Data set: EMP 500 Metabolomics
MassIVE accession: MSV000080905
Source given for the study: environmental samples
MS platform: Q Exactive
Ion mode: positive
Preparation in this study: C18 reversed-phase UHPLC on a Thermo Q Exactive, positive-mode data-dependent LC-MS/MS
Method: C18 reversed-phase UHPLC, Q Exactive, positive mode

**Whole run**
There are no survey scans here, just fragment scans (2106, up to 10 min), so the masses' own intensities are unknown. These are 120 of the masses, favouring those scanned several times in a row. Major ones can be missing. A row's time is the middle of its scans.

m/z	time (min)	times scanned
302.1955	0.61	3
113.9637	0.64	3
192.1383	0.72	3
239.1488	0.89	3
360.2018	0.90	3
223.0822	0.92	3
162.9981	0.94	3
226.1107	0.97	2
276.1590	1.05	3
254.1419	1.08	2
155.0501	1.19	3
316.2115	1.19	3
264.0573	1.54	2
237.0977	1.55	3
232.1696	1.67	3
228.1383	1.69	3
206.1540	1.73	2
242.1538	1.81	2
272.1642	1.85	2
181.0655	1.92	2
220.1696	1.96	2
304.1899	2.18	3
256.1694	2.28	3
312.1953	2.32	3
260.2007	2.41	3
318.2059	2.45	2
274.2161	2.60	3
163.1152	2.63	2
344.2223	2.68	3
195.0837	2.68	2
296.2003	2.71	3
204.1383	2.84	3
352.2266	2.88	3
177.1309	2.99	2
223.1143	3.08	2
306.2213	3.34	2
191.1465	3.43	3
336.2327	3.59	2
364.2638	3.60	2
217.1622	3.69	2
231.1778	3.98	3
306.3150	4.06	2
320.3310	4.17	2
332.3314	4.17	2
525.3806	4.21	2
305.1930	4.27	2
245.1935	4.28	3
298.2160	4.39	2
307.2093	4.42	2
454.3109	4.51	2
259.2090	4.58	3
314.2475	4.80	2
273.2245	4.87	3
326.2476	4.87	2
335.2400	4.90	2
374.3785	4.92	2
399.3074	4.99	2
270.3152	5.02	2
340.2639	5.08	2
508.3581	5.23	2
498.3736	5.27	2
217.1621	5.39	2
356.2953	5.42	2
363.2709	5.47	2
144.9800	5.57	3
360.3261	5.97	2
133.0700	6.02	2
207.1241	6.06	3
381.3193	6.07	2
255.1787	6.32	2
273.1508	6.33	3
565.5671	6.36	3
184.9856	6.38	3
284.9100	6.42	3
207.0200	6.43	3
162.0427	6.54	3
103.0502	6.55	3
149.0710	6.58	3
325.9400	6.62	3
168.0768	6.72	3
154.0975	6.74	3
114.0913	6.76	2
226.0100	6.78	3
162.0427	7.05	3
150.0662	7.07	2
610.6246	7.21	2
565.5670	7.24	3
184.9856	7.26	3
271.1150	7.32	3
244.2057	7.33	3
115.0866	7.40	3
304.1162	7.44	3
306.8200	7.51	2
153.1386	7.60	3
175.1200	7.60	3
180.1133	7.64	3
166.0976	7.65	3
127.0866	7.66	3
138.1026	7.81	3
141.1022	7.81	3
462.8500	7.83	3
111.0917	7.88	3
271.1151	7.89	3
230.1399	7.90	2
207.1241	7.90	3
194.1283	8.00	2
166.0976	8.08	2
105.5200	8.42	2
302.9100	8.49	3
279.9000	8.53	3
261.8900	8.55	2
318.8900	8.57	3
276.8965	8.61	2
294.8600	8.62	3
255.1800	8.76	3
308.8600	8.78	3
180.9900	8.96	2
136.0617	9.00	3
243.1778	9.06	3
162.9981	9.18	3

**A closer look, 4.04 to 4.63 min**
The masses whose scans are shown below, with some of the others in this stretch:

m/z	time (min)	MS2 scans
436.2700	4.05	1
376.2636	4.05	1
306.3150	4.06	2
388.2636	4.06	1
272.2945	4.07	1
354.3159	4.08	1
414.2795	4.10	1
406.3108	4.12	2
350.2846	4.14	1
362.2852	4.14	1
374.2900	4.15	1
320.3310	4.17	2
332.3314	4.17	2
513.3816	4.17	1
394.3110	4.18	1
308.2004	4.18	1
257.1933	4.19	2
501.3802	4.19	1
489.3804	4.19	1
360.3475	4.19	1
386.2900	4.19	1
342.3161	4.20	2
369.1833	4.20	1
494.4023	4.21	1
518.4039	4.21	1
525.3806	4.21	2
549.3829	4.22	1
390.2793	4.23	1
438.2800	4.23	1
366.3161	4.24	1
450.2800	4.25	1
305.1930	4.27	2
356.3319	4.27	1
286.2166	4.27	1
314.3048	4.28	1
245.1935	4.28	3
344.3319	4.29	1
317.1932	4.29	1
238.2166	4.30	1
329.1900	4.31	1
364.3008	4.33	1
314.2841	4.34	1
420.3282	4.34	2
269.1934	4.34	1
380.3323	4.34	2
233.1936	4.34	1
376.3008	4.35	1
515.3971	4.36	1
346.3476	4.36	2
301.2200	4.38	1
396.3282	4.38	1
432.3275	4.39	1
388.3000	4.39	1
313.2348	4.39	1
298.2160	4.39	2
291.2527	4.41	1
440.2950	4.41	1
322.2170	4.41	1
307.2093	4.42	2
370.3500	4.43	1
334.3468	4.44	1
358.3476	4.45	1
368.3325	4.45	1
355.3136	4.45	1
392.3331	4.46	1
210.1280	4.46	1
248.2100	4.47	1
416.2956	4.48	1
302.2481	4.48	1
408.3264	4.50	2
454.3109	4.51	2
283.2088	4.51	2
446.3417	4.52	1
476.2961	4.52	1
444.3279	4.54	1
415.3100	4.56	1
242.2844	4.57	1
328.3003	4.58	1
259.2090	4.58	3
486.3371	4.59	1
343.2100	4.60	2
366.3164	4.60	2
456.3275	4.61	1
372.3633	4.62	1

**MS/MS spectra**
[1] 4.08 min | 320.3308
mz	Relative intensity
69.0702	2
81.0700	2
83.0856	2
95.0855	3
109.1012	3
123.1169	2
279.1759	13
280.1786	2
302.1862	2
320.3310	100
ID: Small ions: 123.1169 C9H15+, 109.1012 C8H13+, 95.0855 C7H11+, 83.0856 C6H11+, 81.0700 C6H9+, 69.0702 C5H9+.

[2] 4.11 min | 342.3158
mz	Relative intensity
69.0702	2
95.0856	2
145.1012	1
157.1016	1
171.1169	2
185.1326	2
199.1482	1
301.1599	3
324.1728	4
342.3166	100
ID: Small ions: 171.1169 C13H15+, 157.1016 C12H13+, 145.1012 C11H13+, 95.0856 C7H11+, 69.0702 C5H9+.

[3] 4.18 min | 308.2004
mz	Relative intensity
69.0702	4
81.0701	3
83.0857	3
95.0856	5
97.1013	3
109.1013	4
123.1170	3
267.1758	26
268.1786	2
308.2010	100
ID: Ion formula C21H26NO+; adduct and structure open.
Peak assignments:
69.0702 C5H9+
81.0701 C6H9+
83.0857 C6H11+
95.0856 C7H11+
97.1013 C7H13+
109.1013 C8H13+
123.1170 C9H15+
267.1758 C19H23O+
308.2010 C21H26NO+ (precursor)

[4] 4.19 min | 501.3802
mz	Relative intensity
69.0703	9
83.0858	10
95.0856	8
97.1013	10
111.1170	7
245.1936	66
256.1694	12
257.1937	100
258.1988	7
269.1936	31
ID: Small ions: 111.1170 C8H15+, 97.1013 C7H13+, 95.0856 C7H11+, 83.0858 C6H11+, 69.0703 C5H9+.

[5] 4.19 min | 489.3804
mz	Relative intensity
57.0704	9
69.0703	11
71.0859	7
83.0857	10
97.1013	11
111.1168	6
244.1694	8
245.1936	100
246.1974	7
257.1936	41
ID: The ion at 245.1936 would be the monomer if this is a proton-bound dimer. Small ions: 111.1168 C8H15+, 97.1013 C7H13+, 83.0857 C6H11+, 71.0859 C5H11+, 69.0703 C5H9+, 57.0704 C4H9+.

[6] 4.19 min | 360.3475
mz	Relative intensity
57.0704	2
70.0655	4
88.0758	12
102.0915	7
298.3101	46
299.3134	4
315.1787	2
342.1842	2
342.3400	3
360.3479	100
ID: Likely formula C21H45NO3 ([M+H]+, ion C21H46NO3+). Class: Organonitrogen compounds.
Peak assignments:
57.0704 C4H9+
70.0655 C4H8N+
88.0758 C4H10NO+
102.0915 C5H12NO+
298.3101 C19H40NO+
360.3479 C21H46NO3+ (precursor)
Candidates for C21H45NO3 [M+H]+, with the chance of each:
0.22 CCCCCCCCCCCCCCCN(CCO)CCOCCO (in silico)
0.78 something else

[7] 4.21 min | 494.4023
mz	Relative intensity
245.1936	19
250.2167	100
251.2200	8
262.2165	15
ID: Candidate ion formulas, none certain: C30H56NO2S+, score 0.35.

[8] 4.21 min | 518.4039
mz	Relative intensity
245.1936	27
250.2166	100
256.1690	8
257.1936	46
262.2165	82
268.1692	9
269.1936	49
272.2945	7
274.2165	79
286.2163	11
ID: Candidate ion formulas, none certain: C32H56NO2S+, score 0.15.

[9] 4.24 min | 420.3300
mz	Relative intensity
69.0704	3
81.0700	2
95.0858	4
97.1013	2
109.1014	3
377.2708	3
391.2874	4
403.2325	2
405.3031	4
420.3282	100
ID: Small ions: 109.1014 C8H13+, 97.1013 C7H13+, 95.0858 C7H11+, 81.0700 C6H9+, 69.0704 C5H9+.

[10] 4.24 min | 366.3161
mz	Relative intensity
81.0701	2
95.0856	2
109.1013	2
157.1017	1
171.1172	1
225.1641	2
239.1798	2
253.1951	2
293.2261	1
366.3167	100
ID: Tentative composition C26H40N+.
Peak assignments:
81.0701 C6H9+
95.0856 C7H11+
109.1013 C8H13+
157.1017 C12H13+
171.1172 C13H15+
225.1641 C17H21+
239.1798 C18H23+
253.1951 C19H25+
293.2261 C22H29+
366.3167 C26H40N+ (precursor)

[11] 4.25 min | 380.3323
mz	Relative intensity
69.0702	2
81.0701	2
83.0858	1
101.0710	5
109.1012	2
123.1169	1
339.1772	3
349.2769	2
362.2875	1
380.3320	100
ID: Small ions: 123.1169 C9H15+, 109.1012 C8H13+, 101.0710 C4H9N2O+, 83.0858 C6H11+, 81.0701 C6H9+, 69.0702 C5H9+.

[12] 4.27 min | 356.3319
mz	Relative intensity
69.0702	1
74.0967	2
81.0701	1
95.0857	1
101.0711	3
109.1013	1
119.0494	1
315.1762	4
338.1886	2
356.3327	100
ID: Small ions: 109.1013 C8H13+, 101.0711 C4H9N2O+, 95.0857 C7H11+, 81.0701 C6H9+, 74.0967 C4H12N+, 69.0702 C5H9+.

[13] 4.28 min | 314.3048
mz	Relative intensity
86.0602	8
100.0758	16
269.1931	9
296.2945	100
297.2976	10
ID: Likely formula C19H39NO2 ([M+H]+, ion C19H40NO2+).
Peak assignments:
86.0602 C4H8NO+
100.0758 C5H10NO+
296.2945 C19H38NO+

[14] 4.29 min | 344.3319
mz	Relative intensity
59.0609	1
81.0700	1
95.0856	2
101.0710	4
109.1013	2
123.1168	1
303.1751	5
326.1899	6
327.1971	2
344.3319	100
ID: Small ions: 123.1168 C9H15+, 109.1013 C8H13+, 101.0710 C4H9N2O+, 95.0856 C7H11+, 81.0700 C6H9+, 59.0609 C2H7N2+.

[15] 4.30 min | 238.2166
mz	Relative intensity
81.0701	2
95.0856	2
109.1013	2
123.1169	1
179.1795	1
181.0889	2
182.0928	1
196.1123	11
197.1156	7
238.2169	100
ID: Ion formula C15H28NO+; adduct and structure open. This scan alone may not settle the call.

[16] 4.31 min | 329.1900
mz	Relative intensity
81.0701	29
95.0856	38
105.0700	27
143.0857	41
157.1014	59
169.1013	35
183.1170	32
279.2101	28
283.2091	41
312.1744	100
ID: Small ions: 169.1013 C13H13+, 157.1014 C12H13+, 143.0857 C11H11+, 105.0700 C8H9+, 95.0856 C7H11+, 81.0701 C6H9+.

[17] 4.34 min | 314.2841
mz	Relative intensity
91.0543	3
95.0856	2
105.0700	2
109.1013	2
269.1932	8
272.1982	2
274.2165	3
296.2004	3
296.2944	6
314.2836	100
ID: Small ions: 109.1013 C8H13+, 105.0700 C8H9+, 95.0856 C7H11+, 91.0543 C7H7+. Often a marker: 91.0543 (benzyl or tropylium); isomers are possible.

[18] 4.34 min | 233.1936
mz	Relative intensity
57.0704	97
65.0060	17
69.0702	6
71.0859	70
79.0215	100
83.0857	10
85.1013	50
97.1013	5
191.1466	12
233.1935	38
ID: Likely formula C13H28OS ([M+H]+, ion C13H29OS+).
Peak assignments:
57.0704 C4H9+
65.0060 CH5OS+
69.0702 C5H9+
71.0859 C5H11+
79.0215 C2H7OS+
83.0857 C6H11+
85.1013 C6H13+
97.1013 C7H13+
191.1466 C10H23OS+
233.1935 C13H29OS+ (precursor)
Candidates for C13H28OS [M+H]+, with the chance of each:
0.47 1-methylsulfinyldodecane, CCCCCCCCCCCCS(C)=O
0.53 something else

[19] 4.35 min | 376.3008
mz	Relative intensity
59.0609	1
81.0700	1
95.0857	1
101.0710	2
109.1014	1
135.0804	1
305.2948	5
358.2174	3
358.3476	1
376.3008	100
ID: Small ions: 109.1014 C8H13+, 101.0710 C4H9N2O+, 95.0857 C7H11+, 81.0700 C6H9+, 59.0609 C2H7N2+.

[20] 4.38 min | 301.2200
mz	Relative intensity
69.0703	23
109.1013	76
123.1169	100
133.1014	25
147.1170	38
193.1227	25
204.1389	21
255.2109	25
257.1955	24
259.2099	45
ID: Candidate ion formulas, none certain: C17H33O2S+, score 0.21. Mass differences fit C2H2O to 259.2099. Small ions: 123.1169 C9H15+, 109.1013 C8H13+, 69.0703 C5H9+.

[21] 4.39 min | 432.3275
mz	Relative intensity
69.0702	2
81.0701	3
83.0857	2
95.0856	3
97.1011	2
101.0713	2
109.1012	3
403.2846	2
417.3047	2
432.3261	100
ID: Candidate ion formulas, none certain: C30H42NO+, score 0.28. Small ions: 109.1012 C8H13+, 101.0713 C4H9N2O+, 97.1011 C7H13+, 95.0856 C7H11+, 83.0857 C6H11+, 81.0701 C6H9+, 69.0702 C5H9+.

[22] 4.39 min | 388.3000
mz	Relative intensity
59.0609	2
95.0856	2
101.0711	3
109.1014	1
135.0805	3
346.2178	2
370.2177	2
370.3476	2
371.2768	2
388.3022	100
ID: Small ions: 109.1014 C8H13+, 101.0711 C4H9N2O+, 95.0856 C7H11+, 59.0609 C2H7N2+.

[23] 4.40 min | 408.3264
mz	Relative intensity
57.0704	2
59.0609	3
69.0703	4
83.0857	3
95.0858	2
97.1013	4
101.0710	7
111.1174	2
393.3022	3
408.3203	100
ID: Small ions: 111.1174 C8H15+, 101.0710 C4H9N2O+, 97.1013 C7H13+, 95.0858 C7H11+, 83.0857 C6H11+, 69.0703 C5H9+, 59.0609 C2H7N2+, 57.0704 C4H9+.

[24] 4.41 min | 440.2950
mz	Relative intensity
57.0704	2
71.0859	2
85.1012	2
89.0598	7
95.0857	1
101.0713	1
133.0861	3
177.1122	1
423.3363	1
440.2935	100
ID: Small ions: 101.0713 C4H9N2O+, 95.0857 C7H11+, 89.0598 C4H9O2+, 85.1012 C6H13+, 71.0859 C5H11+, 57.0704 C4H9+. Often a marker: 89.0598 (polyethylene glycol unit); isomers are possible.

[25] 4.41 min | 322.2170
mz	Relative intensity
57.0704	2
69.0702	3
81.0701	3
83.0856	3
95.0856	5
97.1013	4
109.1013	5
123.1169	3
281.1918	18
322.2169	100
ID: Tentative composition C22H28NO+.
Peak assignments:
57.0704 C4H9+
69.0702 C5H9+
81.0701 C6H9+
83.0856 C6H11+
95.0856 C7H11+
97.1013 C7H13+
109.1013 C8H13+
123.1169 C9H15+
281.1918 C20H25O+
322.2169 C22H28NO+ (precursor)

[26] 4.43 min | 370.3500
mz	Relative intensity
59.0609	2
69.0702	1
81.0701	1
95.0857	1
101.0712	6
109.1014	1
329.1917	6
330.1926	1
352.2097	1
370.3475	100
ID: Small ions: 109.1014 C8H13+, 101.0712 C4H9N2O+, 95.0857 C7H11+, 81.0701 C6H9+, 69.0702 C5H9+, 59.0609 C2H7N2+.

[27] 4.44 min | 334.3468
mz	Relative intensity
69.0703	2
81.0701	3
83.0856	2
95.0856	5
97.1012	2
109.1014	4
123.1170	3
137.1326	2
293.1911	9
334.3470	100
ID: Ion formula C23H44N+; adduct and structure open.
Peak assignments:
69.0703 C5H9+
81.0701 C6H9+
83.0856 C6H11+
95.0856 C7H11+
97.1012 C7H13+
109.1014 C8H13+
123.1170 C9H15+
137.1326 C10H17+
334.3470 C23H44N+ (precursor)

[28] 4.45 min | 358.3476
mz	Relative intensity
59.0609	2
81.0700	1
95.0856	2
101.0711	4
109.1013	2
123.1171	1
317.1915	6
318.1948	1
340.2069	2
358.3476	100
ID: Small ions: 123.1171 C9H15+, 109.1013 C8H13+, 101.0711 C4H9N2O+, 95.0856 C7H11+, 81.0700 C6H9+, 59.0609 C2H7N2+.

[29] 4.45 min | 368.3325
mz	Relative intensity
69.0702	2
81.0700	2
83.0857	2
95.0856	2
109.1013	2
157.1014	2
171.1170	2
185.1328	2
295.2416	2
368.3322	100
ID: Candidate ion formulas, none certain: C26H42N+, score 0.78. The first would be C26H41N as [M+H]+. Assuming C26H42N+: assigned ions: 295.2416 C22H31+, 185.1328 C14H17+, 171.1170 C13H15+, 157.1014 C12H13+, 109.1013 C8H13+, 95.0856 C7H11+, 83.0857 C6H11+, 81.0700 C6H9+, 69.0702 C5H9+.

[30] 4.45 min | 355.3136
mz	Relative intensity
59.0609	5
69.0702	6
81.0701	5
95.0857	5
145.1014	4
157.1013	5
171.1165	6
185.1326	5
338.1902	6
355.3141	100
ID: Small ions: 145.1014 C11H13+, 95.0857 C7H11+, 81.0701 C6H9+, 69.0702 C5H9+, 59.0609 C2H7N2+.

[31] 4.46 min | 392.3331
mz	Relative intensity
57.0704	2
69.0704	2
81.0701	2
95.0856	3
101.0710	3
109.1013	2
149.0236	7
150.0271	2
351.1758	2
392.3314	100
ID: Small ions: 109.1013 C8H13+, 101.0710 C4H9N2O+, 95.0856 C7H11+, 81.0701 C6H9+, 69.0704 C5H9+, 57.0704 C4H9+.

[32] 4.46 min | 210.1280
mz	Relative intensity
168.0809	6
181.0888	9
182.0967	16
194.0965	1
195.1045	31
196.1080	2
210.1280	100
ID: Likely formula C15H15N ([M+H]+, ion C15H16N+). Class: Indoles and derivatives.
Peak assignments:
168.0809 C12H10N+
181.0888 C13H11N+•
182.0967 C13H12N+
194.0965 C14H12N+
195.1045 C14H13N+•
210.1280 C15H16N+ (precursor)

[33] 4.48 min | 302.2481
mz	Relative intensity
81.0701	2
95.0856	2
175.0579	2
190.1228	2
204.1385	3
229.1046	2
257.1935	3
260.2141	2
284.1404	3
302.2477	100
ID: Tentative composition C20H32NO+.
Peak assignments:
81.0701 C6H9+
95.0856 C7H11+
190.1228 C12H16NO+
204.1385 C13H18NO+
260.2141 C18H28O+•
302.2477 C20H32NO+ (precursor)

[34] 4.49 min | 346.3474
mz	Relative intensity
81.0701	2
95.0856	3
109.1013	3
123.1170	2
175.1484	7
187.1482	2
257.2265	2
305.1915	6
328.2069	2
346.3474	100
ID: Small ions: 123.1170 C9H15+, 109.1013 C8H13+, 95.0856 C7H11+, 81.0701 C6H9+.

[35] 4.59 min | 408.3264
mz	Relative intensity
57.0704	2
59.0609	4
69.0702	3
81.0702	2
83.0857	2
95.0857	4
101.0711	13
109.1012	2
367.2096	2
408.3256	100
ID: Small ions: 109.1012 C8H13+, 101.0711 C4H9N2O+, 95.0857 C7H11+, 83.0857 C6H11+, 81.0702 C6H9+, 69.0702 C5H9+, 59.0609 C2H7N2+, 57.0704 C4H9+.

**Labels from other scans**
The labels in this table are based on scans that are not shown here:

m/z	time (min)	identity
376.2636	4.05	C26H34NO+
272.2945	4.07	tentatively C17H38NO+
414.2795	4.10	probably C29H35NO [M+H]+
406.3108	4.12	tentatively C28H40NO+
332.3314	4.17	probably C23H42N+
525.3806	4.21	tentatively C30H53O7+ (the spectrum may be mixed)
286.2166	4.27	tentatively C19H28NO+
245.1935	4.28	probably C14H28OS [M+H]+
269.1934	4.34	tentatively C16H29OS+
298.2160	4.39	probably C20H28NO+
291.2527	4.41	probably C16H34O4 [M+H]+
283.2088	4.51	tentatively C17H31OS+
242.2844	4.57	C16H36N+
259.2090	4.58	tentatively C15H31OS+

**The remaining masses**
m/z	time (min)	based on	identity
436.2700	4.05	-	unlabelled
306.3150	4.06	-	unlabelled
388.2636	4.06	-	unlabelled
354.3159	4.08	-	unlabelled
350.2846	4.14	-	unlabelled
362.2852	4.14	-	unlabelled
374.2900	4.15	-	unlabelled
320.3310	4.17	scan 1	unlabelled
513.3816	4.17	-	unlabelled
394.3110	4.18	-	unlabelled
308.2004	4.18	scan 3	C21H26NO+
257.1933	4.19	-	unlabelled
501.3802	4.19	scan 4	unlabelled
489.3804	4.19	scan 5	unlabelled
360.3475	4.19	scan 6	probably C21H45NO3 [M+H]+
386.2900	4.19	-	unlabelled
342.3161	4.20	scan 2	unlabelled
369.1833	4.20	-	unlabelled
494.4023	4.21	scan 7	unlabelled
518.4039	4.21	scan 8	unlabelled
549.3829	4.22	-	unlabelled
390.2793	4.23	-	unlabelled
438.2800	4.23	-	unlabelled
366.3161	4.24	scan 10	tentatively C26H40N+
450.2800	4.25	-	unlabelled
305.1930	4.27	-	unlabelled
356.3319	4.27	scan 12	unlabelled
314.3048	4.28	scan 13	probably C19H39NO2 [M+H]+
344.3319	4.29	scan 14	unlabelled
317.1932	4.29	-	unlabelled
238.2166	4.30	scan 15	probably C15H28NO+
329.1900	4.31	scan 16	unlabelled
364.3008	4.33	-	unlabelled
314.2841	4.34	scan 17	unlabelled
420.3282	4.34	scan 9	unlabelled
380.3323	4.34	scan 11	unlabelled
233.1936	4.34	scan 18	probably C13H28OS [M+H]+
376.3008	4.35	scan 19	unlabelled
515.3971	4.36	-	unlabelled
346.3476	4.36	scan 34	unlabelled
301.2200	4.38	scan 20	unlabelled
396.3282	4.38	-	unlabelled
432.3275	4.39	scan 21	unlabelled
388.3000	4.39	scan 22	unlabelled
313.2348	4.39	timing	probably [M+Na]+ of the molecule that gives 291.2527 (C16H34O4)
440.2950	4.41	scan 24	unlabelled
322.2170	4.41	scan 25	tentatively C22H28NO+
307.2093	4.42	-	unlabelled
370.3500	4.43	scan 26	unlabelled
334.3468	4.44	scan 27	C23H44N+
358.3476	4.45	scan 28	unlabelled
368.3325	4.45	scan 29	unlabelled
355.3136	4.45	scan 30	unlabelled
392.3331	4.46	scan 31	unlabelled
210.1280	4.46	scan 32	probably C15H15N [M+H]+
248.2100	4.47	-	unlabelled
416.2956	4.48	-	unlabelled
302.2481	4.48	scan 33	tentatively C20H32NO+
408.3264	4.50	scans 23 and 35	unlabelled
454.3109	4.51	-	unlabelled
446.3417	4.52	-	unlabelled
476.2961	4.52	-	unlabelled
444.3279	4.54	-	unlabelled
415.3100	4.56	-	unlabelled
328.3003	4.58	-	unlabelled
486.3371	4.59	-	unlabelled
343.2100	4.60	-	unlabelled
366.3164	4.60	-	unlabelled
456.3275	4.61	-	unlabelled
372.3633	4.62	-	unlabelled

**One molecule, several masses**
- At 4.41 min, 2 masses probably come from one molecule, C16H34O4: 291.2527 [M+H]+ and 313.2348 [M+Na]+.